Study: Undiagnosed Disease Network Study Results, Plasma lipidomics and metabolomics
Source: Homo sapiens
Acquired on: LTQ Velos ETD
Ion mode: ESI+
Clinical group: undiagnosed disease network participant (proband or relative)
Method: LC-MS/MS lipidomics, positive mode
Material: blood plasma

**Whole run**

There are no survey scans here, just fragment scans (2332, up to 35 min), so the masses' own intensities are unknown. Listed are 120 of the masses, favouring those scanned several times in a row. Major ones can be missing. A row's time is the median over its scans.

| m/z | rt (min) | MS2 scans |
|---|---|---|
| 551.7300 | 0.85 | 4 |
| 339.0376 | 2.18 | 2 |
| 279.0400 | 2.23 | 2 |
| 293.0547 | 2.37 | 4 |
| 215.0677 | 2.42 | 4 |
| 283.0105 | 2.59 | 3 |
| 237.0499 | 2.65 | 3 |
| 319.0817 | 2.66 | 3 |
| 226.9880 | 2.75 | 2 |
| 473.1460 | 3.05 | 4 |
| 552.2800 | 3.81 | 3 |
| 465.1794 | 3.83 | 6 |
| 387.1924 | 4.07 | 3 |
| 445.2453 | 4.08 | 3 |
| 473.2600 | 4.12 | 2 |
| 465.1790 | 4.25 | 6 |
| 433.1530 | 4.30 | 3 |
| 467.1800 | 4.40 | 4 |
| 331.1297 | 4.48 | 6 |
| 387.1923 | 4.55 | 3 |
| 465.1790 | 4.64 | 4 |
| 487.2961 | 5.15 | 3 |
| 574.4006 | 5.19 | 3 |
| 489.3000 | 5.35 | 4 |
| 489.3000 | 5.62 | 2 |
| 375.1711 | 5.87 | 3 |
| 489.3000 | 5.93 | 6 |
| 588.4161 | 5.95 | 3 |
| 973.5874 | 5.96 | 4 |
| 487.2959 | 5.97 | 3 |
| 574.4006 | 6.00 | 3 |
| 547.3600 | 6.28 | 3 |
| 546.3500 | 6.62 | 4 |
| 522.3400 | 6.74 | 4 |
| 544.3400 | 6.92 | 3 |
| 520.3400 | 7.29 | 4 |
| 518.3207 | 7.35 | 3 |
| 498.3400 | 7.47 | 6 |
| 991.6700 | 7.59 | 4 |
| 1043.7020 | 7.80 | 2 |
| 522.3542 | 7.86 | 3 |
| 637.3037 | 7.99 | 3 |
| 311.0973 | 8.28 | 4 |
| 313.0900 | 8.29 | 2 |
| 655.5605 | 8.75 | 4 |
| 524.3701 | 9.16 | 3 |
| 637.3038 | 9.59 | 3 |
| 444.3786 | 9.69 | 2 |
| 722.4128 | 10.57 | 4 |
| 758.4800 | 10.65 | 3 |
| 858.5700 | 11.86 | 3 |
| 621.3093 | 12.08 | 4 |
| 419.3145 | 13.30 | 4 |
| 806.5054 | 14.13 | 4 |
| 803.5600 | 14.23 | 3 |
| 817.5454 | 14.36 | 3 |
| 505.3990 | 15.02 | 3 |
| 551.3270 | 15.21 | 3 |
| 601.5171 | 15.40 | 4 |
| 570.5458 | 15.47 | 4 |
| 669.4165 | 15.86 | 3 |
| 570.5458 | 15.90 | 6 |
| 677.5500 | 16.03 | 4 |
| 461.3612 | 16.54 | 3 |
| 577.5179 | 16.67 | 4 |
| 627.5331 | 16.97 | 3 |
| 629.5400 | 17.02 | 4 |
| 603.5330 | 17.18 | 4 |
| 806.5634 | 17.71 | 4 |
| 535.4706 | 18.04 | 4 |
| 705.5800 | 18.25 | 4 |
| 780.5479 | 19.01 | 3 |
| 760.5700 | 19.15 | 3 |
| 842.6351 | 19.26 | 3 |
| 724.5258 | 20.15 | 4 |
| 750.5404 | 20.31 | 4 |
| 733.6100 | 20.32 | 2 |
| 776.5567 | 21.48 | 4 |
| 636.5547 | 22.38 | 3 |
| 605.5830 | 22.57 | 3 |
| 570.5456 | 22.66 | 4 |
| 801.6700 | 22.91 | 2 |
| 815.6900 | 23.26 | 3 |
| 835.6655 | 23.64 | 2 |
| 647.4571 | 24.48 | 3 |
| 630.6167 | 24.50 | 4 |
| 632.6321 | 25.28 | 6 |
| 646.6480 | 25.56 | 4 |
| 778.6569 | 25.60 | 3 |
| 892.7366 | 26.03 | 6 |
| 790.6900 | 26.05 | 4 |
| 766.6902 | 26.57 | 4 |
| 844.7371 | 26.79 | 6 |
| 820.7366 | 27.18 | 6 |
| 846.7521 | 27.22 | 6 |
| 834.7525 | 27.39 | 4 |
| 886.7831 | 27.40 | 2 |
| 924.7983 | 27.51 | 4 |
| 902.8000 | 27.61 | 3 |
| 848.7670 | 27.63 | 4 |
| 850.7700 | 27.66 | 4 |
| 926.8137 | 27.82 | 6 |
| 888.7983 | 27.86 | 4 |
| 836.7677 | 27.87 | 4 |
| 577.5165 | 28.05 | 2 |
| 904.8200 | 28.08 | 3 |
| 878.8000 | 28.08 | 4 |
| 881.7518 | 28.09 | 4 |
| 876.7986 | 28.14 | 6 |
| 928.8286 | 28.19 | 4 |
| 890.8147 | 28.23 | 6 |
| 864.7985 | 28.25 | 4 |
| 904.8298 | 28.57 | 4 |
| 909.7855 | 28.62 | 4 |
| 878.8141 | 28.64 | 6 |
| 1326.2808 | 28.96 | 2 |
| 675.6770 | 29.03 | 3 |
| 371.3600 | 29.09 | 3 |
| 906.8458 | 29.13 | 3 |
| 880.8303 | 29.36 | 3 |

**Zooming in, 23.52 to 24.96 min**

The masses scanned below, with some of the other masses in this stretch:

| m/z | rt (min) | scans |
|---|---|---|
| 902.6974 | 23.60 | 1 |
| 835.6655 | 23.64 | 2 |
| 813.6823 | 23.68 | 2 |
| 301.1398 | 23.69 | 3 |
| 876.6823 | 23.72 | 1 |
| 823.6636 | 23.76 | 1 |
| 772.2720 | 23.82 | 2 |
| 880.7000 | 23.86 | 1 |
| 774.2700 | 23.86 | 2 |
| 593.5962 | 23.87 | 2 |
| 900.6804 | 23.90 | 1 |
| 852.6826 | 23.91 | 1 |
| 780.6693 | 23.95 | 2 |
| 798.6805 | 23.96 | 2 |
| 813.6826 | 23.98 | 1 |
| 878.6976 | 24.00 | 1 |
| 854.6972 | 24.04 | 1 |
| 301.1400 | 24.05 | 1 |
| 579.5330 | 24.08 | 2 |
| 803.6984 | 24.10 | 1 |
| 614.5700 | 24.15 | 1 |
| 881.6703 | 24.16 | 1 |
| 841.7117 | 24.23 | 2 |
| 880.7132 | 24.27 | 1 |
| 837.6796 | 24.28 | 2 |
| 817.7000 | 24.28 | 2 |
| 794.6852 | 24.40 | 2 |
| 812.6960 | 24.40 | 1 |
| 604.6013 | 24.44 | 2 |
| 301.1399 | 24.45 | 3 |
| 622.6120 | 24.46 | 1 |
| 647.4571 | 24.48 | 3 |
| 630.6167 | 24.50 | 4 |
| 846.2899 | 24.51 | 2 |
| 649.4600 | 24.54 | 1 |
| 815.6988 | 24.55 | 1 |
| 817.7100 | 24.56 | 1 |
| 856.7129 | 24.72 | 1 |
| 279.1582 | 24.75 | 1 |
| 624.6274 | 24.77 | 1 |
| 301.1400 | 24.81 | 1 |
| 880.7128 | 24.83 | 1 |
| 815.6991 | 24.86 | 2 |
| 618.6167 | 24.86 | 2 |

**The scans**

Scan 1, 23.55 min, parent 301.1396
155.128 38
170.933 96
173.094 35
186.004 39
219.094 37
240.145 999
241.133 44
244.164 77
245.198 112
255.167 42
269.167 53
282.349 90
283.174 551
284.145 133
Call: Ion formula C16H22NaO4+; adduct and structure open. Another ion of the same compound would help confirm this.

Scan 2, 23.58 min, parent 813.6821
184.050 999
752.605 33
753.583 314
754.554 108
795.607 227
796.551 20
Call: Likely the lipid SM 42:2;O2 (C47H93N2O6P, [M+H]+). A better scan would help confirm this.

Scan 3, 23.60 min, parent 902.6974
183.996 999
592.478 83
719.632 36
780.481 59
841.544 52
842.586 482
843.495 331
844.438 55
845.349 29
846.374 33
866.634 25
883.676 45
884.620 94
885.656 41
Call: Ion formula probably C54H97NO7P+. A better scan would help confirm this.

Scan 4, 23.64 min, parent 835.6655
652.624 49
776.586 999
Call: Elutes with scan 2, and together they fit one molecule, C47H93N2O6P, as [M+H]+ there and [M+Na]+ here. That would make the ion C47H93N2NaO6P+.

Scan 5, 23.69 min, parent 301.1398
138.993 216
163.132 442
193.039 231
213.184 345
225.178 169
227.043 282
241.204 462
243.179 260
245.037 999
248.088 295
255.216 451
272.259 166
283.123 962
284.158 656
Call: Ion formula C16H22NaO4+; adduct and structure open. Another ion of the same compound would help confirm this.

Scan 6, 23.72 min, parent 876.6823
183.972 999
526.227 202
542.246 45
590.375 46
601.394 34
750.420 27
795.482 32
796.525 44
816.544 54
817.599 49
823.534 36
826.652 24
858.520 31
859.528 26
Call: Ion formula probably C52H95NO7P+. A better scan would help confirm this. Some main peaks are unassigned, so the spectrum may be mixed.

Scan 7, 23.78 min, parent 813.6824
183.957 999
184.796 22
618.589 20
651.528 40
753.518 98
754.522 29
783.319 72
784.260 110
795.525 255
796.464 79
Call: Ion formula probably C47H94N2O6P+. A better scan would help confirm this.

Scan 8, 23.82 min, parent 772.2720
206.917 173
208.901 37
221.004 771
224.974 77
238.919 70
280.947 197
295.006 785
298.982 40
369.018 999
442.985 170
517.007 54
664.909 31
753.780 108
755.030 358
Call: Likely siloxane background ion. A better scan would help confirm this.

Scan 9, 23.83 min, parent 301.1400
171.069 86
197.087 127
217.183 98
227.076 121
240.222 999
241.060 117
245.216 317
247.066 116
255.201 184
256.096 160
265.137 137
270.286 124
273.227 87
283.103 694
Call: Ion formula C16H22NaO4+; adduct and structure open. Another ion of the same compound would help confirm this.

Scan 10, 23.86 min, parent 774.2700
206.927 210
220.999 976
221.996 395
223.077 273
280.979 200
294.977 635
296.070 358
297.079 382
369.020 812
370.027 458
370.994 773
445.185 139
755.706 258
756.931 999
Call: Likely siloxane background ion. A better scan would help confirm this.

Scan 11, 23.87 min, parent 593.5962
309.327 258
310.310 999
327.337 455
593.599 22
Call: Likely CCCCCCCCCCCCCCCCCC(=O)NCCNC(=O)CCCCCCCCCCCCCCCCC or a close isomer (C38H76N2O2, [M+H]+). Class: Fatty Acyls.
Fragment ions: m/z 593.599 C38H77N2O2+ precursor | m/z 327.337 C20H43N2O+ | m/z 310.310 C20H40NO+ | m/z 309.327 C20H41N2+

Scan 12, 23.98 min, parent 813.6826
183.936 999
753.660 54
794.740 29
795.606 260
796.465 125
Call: Ion formula probably C47H94N2O6P+. A better scan would help confirm this. Some main peaks are unassigned, so the spectrum may be mixed.

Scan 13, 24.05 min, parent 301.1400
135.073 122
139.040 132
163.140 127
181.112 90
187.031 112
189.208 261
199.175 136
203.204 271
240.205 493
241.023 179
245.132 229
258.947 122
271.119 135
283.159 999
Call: Ion formula C16H22NaO4+; adduct and structure open. Another ion of the same compound would help confirm this.

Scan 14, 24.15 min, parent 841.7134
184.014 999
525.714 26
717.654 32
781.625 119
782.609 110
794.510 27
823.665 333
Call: Likely the lipid SM 44:2;O2 (C49H97N2O6P, [M+H]+). A better scan would help confirm this.

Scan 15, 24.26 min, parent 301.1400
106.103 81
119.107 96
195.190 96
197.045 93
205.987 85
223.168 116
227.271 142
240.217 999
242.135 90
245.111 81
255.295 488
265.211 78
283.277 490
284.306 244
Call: Ion formula C16H22NaO4+; adduct and structure open. Another ion of the same compound would help confirm this.

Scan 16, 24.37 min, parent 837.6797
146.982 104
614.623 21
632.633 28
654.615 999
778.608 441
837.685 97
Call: Likely the lipid SM 42:1;O2 (C47H95N2O6P, [M+Na]+).
Fragment ions: m/z 837.685 C47H95N2NaO6P+ precursor | m/z 778.608 C44H86NNaO6P+ (C3H9N lost) | m/z 146.982 C2H5NaO4P+

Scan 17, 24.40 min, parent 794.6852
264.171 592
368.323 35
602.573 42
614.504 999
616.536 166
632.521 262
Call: Ion formula C48H92NO7+; adduct and structure open. A better scan would help confirm this.

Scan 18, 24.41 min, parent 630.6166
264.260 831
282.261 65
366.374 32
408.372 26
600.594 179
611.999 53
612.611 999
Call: Ion formula probably C42H80NO2+. A better scan would help confirm this. Some main peaks are unassigned, so the spectrum may be mixed.

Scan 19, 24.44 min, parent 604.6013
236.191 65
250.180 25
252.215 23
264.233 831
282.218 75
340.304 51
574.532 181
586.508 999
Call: Ion formula C40H78NO2+; adduct and structure open. A better scan would help confirm this. Some main peaks are unassigned, so the spectrum may be mixed.

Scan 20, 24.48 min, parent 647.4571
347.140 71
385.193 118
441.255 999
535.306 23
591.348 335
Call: Tentatively Irgafos 168, CC(C)(C)c1ccc(OP(Oc2ccc(C(C)(C)C)cc2C(C)(C)C)Oc2ccc(C(C)(C)C)cc2C(C)(C)C)c(C(C)(C)C)c1 (C42H63O3P, [M+H]+). Class: Benzene and substituted derivatives. A better scan would help confirm this.
Fragment ions: m/z 441.255 C27H38O3P+ | m/z 385.193 C23H30O3P+
Possible structures for C42H63O3P [M+H]+ (probability): 0.53 Irgafos 168, CC(C)(C)c1ccc(OP(Oc2ccc(C(C)(C)C)cc2C(C)(C)C)Oc2ccc(C(C)(C)C)cc2C(C)(C)C)c(C(C)(C)C)c1 | 0.03 tris(3,5-ditert-butylphenyl) phosphite, CC(C)(C)c1cc(OP(Oc2cc(C(C)(C)C)cc(C(C)(C)C)c2)Oc2cc(C(C)(C)C)cc(C(C)(C)C)c2)cc(C(C)(C)C)c1 | 0.44 not listed

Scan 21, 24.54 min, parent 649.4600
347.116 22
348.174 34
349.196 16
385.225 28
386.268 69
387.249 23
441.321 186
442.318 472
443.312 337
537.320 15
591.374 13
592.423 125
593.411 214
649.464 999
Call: Ion formula probably C42H64O3P+. What was isolated is the M+2 isotope of that ion.

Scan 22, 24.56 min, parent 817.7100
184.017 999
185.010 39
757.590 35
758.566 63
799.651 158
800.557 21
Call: Ion C47H98N2O6P+, likely [M+H]+ of C47H97N2O6P; structure open. Class: Sphingolipids. A better scan would help confirm this.
Fragment ions: m/z 184.017 C7H7NO3P+

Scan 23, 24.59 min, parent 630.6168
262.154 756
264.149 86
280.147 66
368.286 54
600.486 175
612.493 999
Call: Ion formula C42H80NO2+; adduct and structure open. A better scan would help confirm this. Some main peaks are unassigned, so the spectrum may be mixed.

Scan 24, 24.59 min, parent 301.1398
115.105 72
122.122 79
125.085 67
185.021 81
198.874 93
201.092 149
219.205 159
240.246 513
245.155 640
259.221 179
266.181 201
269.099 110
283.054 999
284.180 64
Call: Ion formula C16H22NaO4+; adduct and structure open. Another ion of the same compound would help confirm this.

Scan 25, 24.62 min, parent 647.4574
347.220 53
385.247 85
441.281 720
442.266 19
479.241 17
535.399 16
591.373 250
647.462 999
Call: Ion formula C42H64O3P+; adduct and structure open. A better scan would help confirm this.

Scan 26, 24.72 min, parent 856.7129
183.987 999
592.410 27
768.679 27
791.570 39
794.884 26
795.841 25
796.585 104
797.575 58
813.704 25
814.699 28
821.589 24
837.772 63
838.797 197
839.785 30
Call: Ion formula probably C50H99NO7P+. A better scan would help confirm this.

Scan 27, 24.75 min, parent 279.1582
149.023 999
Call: Ion C16H23O4+, likely [M+H]+ of C16H22O4; structure open. Class: Benzene and substituted derivatives.
Fragment ions: m/z 149.023 C8H5O3+
Possible structures for C16H22O4 [M+H]+ (probability): 0.27 Dibutyl phthalate, CCCCOC(=O)c1ccccc1C(=O)OCCCC | 0.07 Diisobutyl phthalate, CC(C)COC(=O)c1ccccc1C(=O)OCC(C)C | 0.07 Octyl hydrogen phthalate, CCCCCCCCOC(=O)c1ccccc1C(=O)O | 0.59 not listed

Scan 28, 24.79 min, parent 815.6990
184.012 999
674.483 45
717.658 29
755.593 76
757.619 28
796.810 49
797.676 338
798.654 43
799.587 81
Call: Ion formula probably C47H96N2O6P+. A better scan would help confirm this.

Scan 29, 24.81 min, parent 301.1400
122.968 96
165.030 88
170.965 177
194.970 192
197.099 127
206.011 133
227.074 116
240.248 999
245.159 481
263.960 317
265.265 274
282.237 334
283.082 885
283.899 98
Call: Ion formula C16H22NaO4+; adduct and structure open. Another ion of the same compound would help confirm this.

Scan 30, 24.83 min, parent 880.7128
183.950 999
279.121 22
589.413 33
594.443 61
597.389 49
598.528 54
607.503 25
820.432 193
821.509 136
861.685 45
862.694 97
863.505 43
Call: Ion formula probably C52H99NO7P+. A better scan would help confirm this.

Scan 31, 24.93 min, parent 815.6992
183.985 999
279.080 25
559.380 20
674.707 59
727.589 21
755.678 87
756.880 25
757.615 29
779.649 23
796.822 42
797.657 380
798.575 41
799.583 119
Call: Ion formula C47H96N2O6P+; adduct and structure open. A better scan would help confirm this. Some main peaks are unassigned, so the spectrum may be mixed.

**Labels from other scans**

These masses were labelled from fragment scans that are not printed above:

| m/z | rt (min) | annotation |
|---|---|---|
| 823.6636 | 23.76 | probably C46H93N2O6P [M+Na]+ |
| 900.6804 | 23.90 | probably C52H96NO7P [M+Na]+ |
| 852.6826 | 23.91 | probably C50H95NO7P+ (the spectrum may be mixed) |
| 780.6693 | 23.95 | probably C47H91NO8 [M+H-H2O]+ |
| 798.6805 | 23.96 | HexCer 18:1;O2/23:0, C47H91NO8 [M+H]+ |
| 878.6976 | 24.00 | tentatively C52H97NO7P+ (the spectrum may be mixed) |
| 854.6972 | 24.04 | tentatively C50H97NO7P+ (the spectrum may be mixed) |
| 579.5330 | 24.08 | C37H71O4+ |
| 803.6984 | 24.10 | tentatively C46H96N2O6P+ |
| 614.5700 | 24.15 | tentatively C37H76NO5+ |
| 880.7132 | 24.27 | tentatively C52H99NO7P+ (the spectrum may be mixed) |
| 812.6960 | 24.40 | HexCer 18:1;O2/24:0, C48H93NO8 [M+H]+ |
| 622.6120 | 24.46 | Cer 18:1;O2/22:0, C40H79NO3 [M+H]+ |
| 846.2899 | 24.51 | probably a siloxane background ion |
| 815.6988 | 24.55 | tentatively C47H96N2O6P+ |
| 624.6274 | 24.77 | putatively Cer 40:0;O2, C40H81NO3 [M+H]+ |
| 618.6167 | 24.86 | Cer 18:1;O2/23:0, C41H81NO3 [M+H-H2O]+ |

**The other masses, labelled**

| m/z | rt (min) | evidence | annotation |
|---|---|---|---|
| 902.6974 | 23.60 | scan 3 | tentatively C54H97NO7P+ |
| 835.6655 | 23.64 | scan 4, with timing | probably [M+Na]+ of the molecule that gives 813.6823 (likely SM 42:2;O2) |
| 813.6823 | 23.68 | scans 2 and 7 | likely SM 42:2;O2, C47H93N2O6P [M+H]+ |
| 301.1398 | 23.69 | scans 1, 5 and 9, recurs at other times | probably C16H22NaO4+ (perhaps background, or a peak's tail) |
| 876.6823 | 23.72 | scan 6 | tentatively C52H95NO7P+ (the spectrum may be mixed) |
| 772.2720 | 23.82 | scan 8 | probably a siloxane background ion |
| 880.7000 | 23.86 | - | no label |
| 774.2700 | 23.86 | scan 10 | probably a siloxane background ion |
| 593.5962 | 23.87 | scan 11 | likely CCCCCCCCCCCCCCCCCC(=O)NCCNC(=O)CCCCCCCCCCCCCCCCC or an isomer, C38H76N2O2 [M+H]+, usually a lab contaminant |
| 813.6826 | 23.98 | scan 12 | tentatively C47H94N2O6P+ (the spectrum may be mixed) |
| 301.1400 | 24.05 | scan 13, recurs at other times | probably C16H22NaO4+ (perhaps background, or a peak's tail) |
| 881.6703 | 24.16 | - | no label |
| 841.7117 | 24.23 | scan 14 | likely SM 44:2;O2, C49H97N2O6P [M+H]+ |
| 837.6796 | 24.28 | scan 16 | likely SM 42:1;O2, C47H95N2O6P [M+Na]+ |
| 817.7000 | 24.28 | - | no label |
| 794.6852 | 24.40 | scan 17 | probably C48H92NO7+ |
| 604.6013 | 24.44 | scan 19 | probably C40H78NO2+ (the spectrum may be mixed) |
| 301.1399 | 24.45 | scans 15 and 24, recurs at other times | probably C16H22NaO4+ (perhaps background, or a peak's tail) |
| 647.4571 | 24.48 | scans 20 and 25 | tentatively Irgafos 168, C42H63O3P [M+H]+, usually a lab contaminant |
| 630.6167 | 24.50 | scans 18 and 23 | tentatively C42H80NO2+ (the spectrum may be mixed) |
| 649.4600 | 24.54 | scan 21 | perhaps an isotope peak of C42H64O3P+ |
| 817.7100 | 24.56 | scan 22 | probably C47H97N2O6P [M+H]+ |
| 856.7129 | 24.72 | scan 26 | tentatively C50H99NO7P+ |
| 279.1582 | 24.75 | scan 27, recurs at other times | probably C16H22O4 [M+H]+ (perhaps background, or a peak's tail) |
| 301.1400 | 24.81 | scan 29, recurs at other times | probably C16H22NaO4+ (perhaps background, or a peak's tail) |
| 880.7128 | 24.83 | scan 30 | tentatively C52H99NO7P+ |
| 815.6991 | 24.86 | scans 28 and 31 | tentatively C47H96N2O6P+ |

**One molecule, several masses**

- At 23.68 min, 2 masses probably come from one molecule, likely SM 42:2;O2 (C47H93N2O6P): 813.6823 [M+H]+ and 835.6655 [M+Na]+.